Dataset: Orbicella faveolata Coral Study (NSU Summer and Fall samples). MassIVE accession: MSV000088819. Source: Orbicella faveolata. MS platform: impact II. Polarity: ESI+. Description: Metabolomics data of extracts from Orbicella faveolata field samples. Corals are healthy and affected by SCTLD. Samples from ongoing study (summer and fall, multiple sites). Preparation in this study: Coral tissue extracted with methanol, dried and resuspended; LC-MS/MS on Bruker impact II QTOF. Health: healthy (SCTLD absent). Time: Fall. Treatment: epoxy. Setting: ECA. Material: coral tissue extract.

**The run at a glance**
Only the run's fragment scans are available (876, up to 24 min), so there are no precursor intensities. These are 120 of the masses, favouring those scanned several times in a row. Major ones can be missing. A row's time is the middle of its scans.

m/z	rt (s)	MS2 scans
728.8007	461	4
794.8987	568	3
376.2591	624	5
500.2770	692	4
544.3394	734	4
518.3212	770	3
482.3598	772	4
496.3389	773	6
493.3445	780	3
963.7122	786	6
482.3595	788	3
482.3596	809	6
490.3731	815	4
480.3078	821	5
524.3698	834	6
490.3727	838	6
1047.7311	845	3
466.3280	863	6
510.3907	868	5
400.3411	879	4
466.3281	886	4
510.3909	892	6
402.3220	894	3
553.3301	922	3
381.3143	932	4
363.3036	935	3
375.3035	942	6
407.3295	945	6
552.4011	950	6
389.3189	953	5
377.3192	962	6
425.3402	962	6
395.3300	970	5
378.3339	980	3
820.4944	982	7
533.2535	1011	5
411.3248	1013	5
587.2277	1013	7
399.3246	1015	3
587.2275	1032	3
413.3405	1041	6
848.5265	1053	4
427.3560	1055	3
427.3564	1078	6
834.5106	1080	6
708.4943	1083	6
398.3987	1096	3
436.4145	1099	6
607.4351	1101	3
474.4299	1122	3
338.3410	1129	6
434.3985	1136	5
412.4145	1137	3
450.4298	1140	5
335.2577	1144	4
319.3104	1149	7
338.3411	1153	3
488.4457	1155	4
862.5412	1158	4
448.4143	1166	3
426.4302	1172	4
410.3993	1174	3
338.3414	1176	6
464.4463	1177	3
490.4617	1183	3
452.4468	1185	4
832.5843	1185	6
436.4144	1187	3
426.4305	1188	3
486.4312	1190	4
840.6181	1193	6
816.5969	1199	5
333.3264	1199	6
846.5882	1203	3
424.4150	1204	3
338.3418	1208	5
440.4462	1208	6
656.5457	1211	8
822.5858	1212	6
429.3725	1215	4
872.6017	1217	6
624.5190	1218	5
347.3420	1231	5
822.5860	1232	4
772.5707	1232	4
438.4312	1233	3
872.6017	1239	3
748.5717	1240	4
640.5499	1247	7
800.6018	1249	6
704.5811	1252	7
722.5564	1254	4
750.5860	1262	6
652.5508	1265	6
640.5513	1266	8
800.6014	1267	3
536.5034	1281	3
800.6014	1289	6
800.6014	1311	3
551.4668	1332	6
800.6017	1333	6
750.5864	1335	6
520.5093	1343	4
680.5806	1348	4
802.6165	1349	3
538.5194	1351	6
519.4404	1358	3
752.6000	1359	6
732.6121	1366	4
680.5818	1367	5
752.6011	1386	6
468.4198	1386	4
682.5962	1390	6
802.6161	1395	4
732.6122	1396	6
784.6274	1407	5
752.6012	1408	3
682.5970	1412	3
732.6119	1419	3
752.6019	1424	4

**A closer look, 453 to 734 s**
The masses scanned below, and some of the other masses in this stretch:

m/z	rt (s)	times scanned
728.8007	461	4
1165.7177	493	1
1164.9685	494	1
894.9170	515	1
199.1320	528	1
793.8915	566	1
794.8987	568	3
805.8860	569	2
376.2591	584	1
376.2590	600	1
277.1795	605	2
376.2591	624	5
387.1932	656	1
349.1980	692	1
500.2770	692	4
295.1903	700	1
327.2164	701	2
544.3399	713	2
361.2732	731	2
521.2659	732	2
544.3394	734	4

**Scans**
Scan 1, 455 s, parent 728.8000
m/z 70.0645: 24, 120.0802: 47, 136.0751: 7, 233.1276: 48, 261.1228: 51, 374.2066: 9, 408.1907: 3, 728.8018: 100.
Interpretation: Low-mass fragments fit 136.0751 C8H10NO+, 120.0802 C8H10N+, 70.0645 C4H8N+. Formula: undetermined. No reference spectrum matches.

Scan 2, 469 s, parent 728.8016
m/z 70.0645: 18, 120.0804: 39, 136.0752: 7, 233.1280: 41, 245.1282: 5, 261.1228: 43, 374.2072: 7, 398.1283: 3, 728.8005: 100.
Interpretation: Low-mass fragments fit 136.0752 C8H10NO+, 120.0804 C8H10N+, 70.0645 C4H8N+. Formula: undetermined. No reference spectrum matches.

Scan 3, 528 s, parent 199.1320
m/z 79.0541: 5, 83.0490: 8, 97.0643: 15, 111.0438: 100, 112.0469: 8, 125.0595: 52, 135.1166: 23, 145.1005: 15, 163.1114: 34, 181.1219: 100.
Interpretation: The ion is C11H19O3+. (p = 1.00).
Peak assignments:
- 79.0541: C6H7+ (C5H12O3 lost)
- 83.0490: C5H7O+ (C6H12O2 lost)
- 97.0643: C6H9O+ (C5H10O2 lost)
- 111.0438: C6H7O2+ (C5H12O lost)
- 125.0595: C7H9O2+ (C4H10O lost)
- 135.1166: C10H15+ (CH2O2 + H2O lost)
- 145.1005: C11H13+ (3 H2O lost)
- 163.1114: C11H15O+ (2 H2O lost)
- 181.1219: C11H17O2+ (H2O lost)

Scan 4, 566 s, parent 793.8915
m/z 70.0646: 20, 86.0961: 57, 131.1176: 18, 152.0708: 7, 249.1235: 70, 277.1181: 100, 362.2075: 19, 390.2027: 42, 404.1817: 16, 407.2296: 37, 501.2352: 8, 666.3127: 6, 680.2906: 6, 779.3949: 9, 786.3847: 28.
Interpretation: Low-mass fragments fit 131.1176 C6H15N2O+, 86.0961 C5H12N+, 70.0646 C4H8N+. Formula: undetermined. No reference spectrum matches.

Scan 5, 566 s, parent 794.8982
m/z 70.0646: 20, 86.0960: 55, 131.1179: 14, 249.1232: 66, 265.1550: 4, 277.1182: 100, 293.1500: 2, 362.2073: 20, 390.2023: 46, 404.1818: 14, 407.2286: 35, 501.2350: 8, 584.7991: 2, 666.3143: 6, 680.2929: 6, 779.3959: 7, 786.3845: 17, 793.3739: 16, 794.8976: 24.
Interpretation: Low-mass fragments fit 131.1179 C6H15N2O+, 86.0960 C5H12N+, 70.0646 C4H8N+. Formula: undetermined. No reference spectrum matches.

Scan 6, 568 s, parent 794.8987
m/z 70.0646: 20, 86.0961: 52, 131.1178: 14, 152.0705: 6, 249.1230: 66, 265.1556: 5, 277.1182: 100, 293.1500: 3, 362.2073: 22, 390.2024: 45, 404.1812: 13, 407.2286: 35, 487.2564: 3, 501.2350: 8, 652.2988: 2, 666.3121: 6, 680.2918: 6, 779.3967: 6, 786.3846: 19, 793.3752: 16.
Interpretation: Low-mass fragments fit 152.0705 C8H10NO2+, 131.1178 C6H15N2O+, 86.0961 C5H12N+, 70.0646 C4H8N+. Formula: undetermined. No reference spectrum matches.

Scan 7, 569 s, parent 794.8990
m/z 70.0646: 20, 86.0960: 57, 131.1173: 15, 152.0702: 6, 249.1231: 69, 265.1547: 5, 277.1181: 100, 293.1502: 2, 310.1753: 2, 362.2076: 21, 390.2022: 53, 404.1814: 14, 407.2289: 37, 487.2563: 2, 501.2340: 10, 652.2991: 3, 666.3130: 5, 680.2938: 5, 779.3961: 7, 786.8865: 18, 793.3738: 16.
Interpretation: Low-mass fragments fit 152.0702 C8H10NO2+, 131.1173 C6H15N2O+, 86.0960 C5H12N+, 70.0646 C4H8N+. Formula: undetermined. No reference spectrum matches.

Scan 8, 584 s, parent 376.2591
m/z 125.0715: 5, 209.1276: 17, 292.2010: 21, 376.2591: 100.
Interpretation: [M+H]+ of C21H33N3O3; best candidate, uncertain: CC(C)(C)C(=O)Nc1cc(NC(=O)C(C)(C)C)cc(NC(=O)C(C)(C)C)c1. (p = 0.53).
Candidates for C21H33N3O3 [M+H]+, with the chance of each:
- CC(C)(C)C(=O)Nc1cc(NC(=O)C(C)(C)C)cc(NC(=O)C(C)(C)C)c1, p=53%
- N-[3,5-bis(3-methylbutanoylamino)phenyl]-3-methylbutanamide, CC(C)CC(=O)Nc1cc(NC(=O)CC(C)C)cc(NC(=O)CC(C)C)c1, p=12%
- not listed, p=35%
Peak assignments:
- 125.0715: C6H9N2O+
- 209.1276: C11H17N2O2+ (C10H17NO lost)
- 292.2010: C16H26N3O2+ (C5H8O lost)
- 376.2591: C21H34N3O3+ (precursor)

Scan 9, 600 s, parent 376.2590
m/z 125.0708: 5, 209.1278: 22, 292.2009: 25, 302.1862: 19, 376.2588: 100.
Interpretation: [M+H]+ of C21H33N3O3, probably CC(C)(C)C(=O)Nc1cc(NC(=O)C(C)(C)C)cc(NC(=O)C(C)(C)C)c1. (p = 0.72). Class: Benzene and substituted derivatives.
Candidates for C21H33N3O3 [M+H]+, with the chance of each:
- CC(C)(C)C(=O)Nc1cc(NC(=O)C(C)(C)C)cc(NC(=O)C(C)(C)C)c1, p=72%
- not listed, p=28%
Peak assignments:
- 125.0708: C6H9N2O+
- 209.1278: C11H17N2O2+ (C10H17NO lost)
- 292.2009: C16H26N3O2+ from *Nc1cc(NC(=O)C(C)(C)C)cc(NC(=O)C(C)(C)C)c1
- 302.1862: C17H24N3O2+ (C4H10O lost)
- 376.2588: C21H34N3O3+ (precursor)

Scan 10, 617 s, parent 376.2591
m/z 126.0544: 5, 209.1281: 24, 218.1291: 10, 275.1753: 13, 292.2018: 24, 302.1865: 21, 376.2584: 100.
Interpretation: [M+H]+ of C21H33N3O3; best candidate, uncertain: CC(C)(C)C(=O)Nc1cc(NC(=O)C(C)(C)C)cc(NC(=O)C(C)(C)C)c1. (p = 0.68).
Candidates for C21H33N3O3 [M+H]+, with the chance of each:
- CC(C)(C)C(=O)Nc1cc(NC(=O)C(C)(C)C)cc(NC(=O)C(C)(C)C)c1, p=68%
- not listed, p=32%
Peak assignments:
- 126.0544: C6H8NO2+
- 209.1281: C11H17N2O2+ (C10H17NO lost)
- 218.1291: C12H16N3O+ (C9H18O2 lost)
- 275.1753: C16H23N2O2+ (C5H11NO lost)
- 292.2018: C16H26N3O2+ (C5H8O lost)
- 302.1865: C19H26O3+•
- 376.2584: C21H34N3O3+ (precursor)

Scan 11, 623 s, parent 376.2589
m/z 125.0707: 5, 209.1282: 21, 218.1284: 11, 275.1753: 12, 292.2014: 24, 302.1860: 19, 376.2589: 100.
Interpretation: [M+H]+ of C21H33N3O3; best candidate, uncertain: CC(C)(C)C(=O)Nc1cc(NC(=O)C(C)(C)C)cc(NC(=O)C(C)(C)C)c1. (p = 0.68). Class: Benzene and substituted derivatives.
Candidates for C21H33N3O3 [M+H]+, with the chance of each:
- CC(C)(C)C(=O)Nc1cc(NC(=O)C(C)(C)C)cc(NC(=O)C(C)(C)C)c1, p=68%
- not listed, p=32%
Peak assignments:
- 125.0707: C6H9N2O+
- 209.1282: C11H17N2O2+ (C10H17NO lost)
- 218.1284: C12H16N3O+ (C9H18O2 lost)
- 275.1753: C16H23N2O2+ (C5H11NO lost)
- 292.2014: C16H26N3O2+ (C5H8O lost)
- 302.1860: C17H24N3O2+ (C4H10O lost)
- 376.2589: C21H34N3O3+ (precursor)

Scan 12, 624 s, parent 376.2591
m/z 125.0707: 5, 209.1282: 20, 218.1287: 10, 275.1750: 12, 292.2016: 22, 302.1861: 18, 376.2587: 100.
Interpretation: [M+H]+ of C21H33N3O3; best candidate, uncertain: CC(C)(C)C(=O)Nc1cc(NC(=O)C(C)(C)C)cc(NC(=O)C(C)(C)C)c1. (p = 0.68). Class: Benzene and substituted derivatives.
Candidates for C21H33N3O3 [M+H]+, with the chance of each:
- CC(C)(C)C(=O)Nc1cc(NC(=O)C(C)(C)C)cc(NC(=O)C(C)(C)C)c1, p=68%
- not listed, p=32%
Peak assignments:
- 125.0707: C6H9N2O+
- 209.1282: C11H17N2O2+ (C10H17NO lost)
- 218.1287: C12H16N3O+ (C9H18O2 lost)
- 275.1750: C16H23N2O2+ (C5H11NO lost)
- 292.2016: C16H26N3O2+ (C5H8O lost)
- 302.1861: C17H24N3O2+ (C4H10O lost)
- 376.2587: C21H34N3O3+ (precursor)

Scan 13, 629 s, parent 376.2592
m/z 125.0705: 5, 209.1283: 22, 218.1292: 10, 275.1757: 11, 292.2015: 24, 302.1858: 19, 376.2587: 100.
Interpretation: [M+H]+ of C21H33N3O3; best candidate, uncertain: CC(C)(C)C(=O)Nc1cc(NC(=O)C(C)(C)C)cc(NC(=O)C(C)(C)C)c1. (p = 0.68). Class: Benzene and substituted derivatives.
Candidates for C21H33N3O3 [M+H]+, with the chance of each:
- CC(C)(C)C(=O)Nc1cc(NC(=O)C(C)(C)C)cc(NC(=O)C(C)(C)C)c1, p=68%
- not listed, p=32%
Peak assignments:
- 125.0705: C6H9N2O+
- 209.1283: C11H17N2O2+ (C10H17NO lost)
- 218.1292: C14H18O2+•
- 275.1757: C16H23N2O2+ (C5H11NO lost)
- 292.2015: C16H26N3O2+ (C5H8O lost)
- 302.1858: C17H24N3O2+ (C4H10O lost)
- 376.2587: C21H34N3O3+ (precursor)

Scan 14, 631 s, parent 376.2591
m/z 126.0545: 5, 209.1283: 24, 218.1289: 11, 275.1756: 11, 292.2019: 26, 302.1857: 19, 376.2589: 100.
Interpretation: [M+H]+ of C21H33N3O3; best candidate, uncertain: CC(C)(C)C(=O)Nc1cc(NC(=O)C(C)(C)C)cc(NC(=O)C(C)(C)C)c1. (p = 0.68). Class: Benzene and substituted derivatives.
Candidates for C21H33N3O3 [M+H]+, with the chance of each:
- CC(C)(C)C(=O)Nc1cc(NC(=O)C(C)(C)C)cc(NC(=O)C(C)(C)C)c1, p=68%
- not listed, p=32%
Peak assignments:
- 126.0545: C6H8NO2+
- 209.1283: C11H17N2O2+ (C10H17NO lost)
- 218.1289: C12H16N3O+ (C9H18O2 lost)
- 275.1756: C16H23N2O2+ (C5H11NO lost)
- 292.2019: C16H26N3O2+ (C5H8O lost)
- 302.1857: C17H24N3O2+ (C4H10O lost)
- 376.2589: C21H34N3O3+ (precursor)

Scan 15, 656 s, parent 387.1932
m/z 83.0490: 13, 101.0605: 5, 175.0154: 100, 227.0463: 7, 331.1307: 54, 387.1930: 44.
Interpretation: Mass differences fit C4H8 to 331.1307. Low-mass fragments fit 83.0490 C5H7O+. Formula: undetermined. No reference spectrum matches.

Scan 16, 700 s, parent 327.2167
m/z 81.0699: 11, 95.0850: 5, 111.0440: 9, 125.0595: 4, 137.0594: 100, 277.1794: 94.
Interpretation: Ion formula probably C18H31O5+. (p = 0.52).
Candidates for C18H30O5 [M+H]+, with the chance of each:
- 11-(2-methoxy-3,4-dimethyl-5-oxofuran-2-yl)undecanoic acid, COC1(CCCCCCCCCCC(=O)O)OC(=O)C(C)=C1C, p=23%
- COC(=O)CCCCCCCCCCC1(O)OC(=O)C(C)=C1C, p=6%
- not listed, p=71%
Peak assignments:
- 81.0699: C6H9+
- 95.0850: C7H11+
- 111.0440: C6H7O2+
- 125.0595: C7H9O2+
- 137.0594: C8H9O2+ (C10H22O3 lost)
- 277.1794: C17H25O3+

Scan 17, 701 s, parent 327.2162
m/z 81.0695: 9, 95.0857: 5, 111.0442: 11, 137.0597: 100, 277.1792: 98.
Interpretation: Tentative formulas, best first: C18H31O5+, score 0.85. If C18H31O5+: assigned product ions: 277.1792 C17H25O3+, 137.0597 C8H9O2+, 111.0442 C6H7O2+, 95.0857 C7H11+, 81.0695 C6H9+. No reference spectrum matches.

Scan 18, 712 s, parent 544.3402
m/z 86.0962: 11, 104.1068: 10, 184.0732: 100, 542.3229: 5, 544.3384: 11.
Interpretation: Likely the lipid LPC 20:4 (C28H50NO7P, [M+H]+). (p = 0.80).
Peak assignments:
- 86.0962: C5H12N+
- 104.1068: C5H14NO+
- 184.0732: C5H15NO4P+
- 544.3384: C28H51NO7P+ (precursor)

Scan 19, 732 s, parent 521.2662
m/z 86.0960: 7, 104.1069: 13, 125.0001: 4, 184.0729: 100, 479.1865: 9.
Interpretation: Low-mass fragments fit 104.1069 C5H14NO+, 86.0960 C5H12N+. Formula: undetermined. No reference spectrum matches.

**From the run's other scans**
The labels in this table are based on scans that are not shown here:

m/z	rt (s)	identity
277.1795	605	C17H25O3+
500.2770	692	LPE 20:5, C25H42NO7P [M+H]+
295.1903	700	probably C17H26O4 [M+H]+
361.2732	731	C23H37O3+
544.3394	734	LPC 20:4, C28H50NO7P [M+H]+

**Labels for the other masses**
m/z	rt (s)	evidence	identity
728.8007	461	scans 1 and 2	unknown
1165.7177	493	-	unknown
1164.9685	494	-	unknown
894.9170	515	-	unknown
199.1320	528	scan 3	C11H19O3+
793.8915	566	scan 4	unknown
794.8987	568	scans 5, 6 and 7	unknown
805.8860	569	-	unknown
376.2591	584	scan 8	tentatively CC(C)(C)C(=O)Nc1cc(NC(=O)C(C)(C)C)cc(NC(=O)C(C)(C)C)c1, C21H33N3O3 [M+H]+, usually a lab contaminant
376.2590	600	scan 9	likely CC(C)(C)C(=O)Nc1cc(NC(=O)C(C)(C)C)cc(NC(=O)C(C)(C)C)c1, C21H33N3O3 [M+H]+, usually a lab contaminant
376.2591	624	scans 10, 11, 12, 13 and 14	tentatively CC(C)(C)C(=O)Nc1cc(NC(=O)C(C)(C)C)cc(NC(=O)C(C)(C)C)c1, C21H33N3O3 [M+H]+, usually a lab contaminant
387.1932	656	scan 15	unknown
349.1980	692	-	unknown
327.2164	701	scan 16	tentatively C18H31O5+
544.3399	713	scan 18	likely LPC 20:4, C28H50NO7P [M+H]+
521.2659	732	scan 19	unknown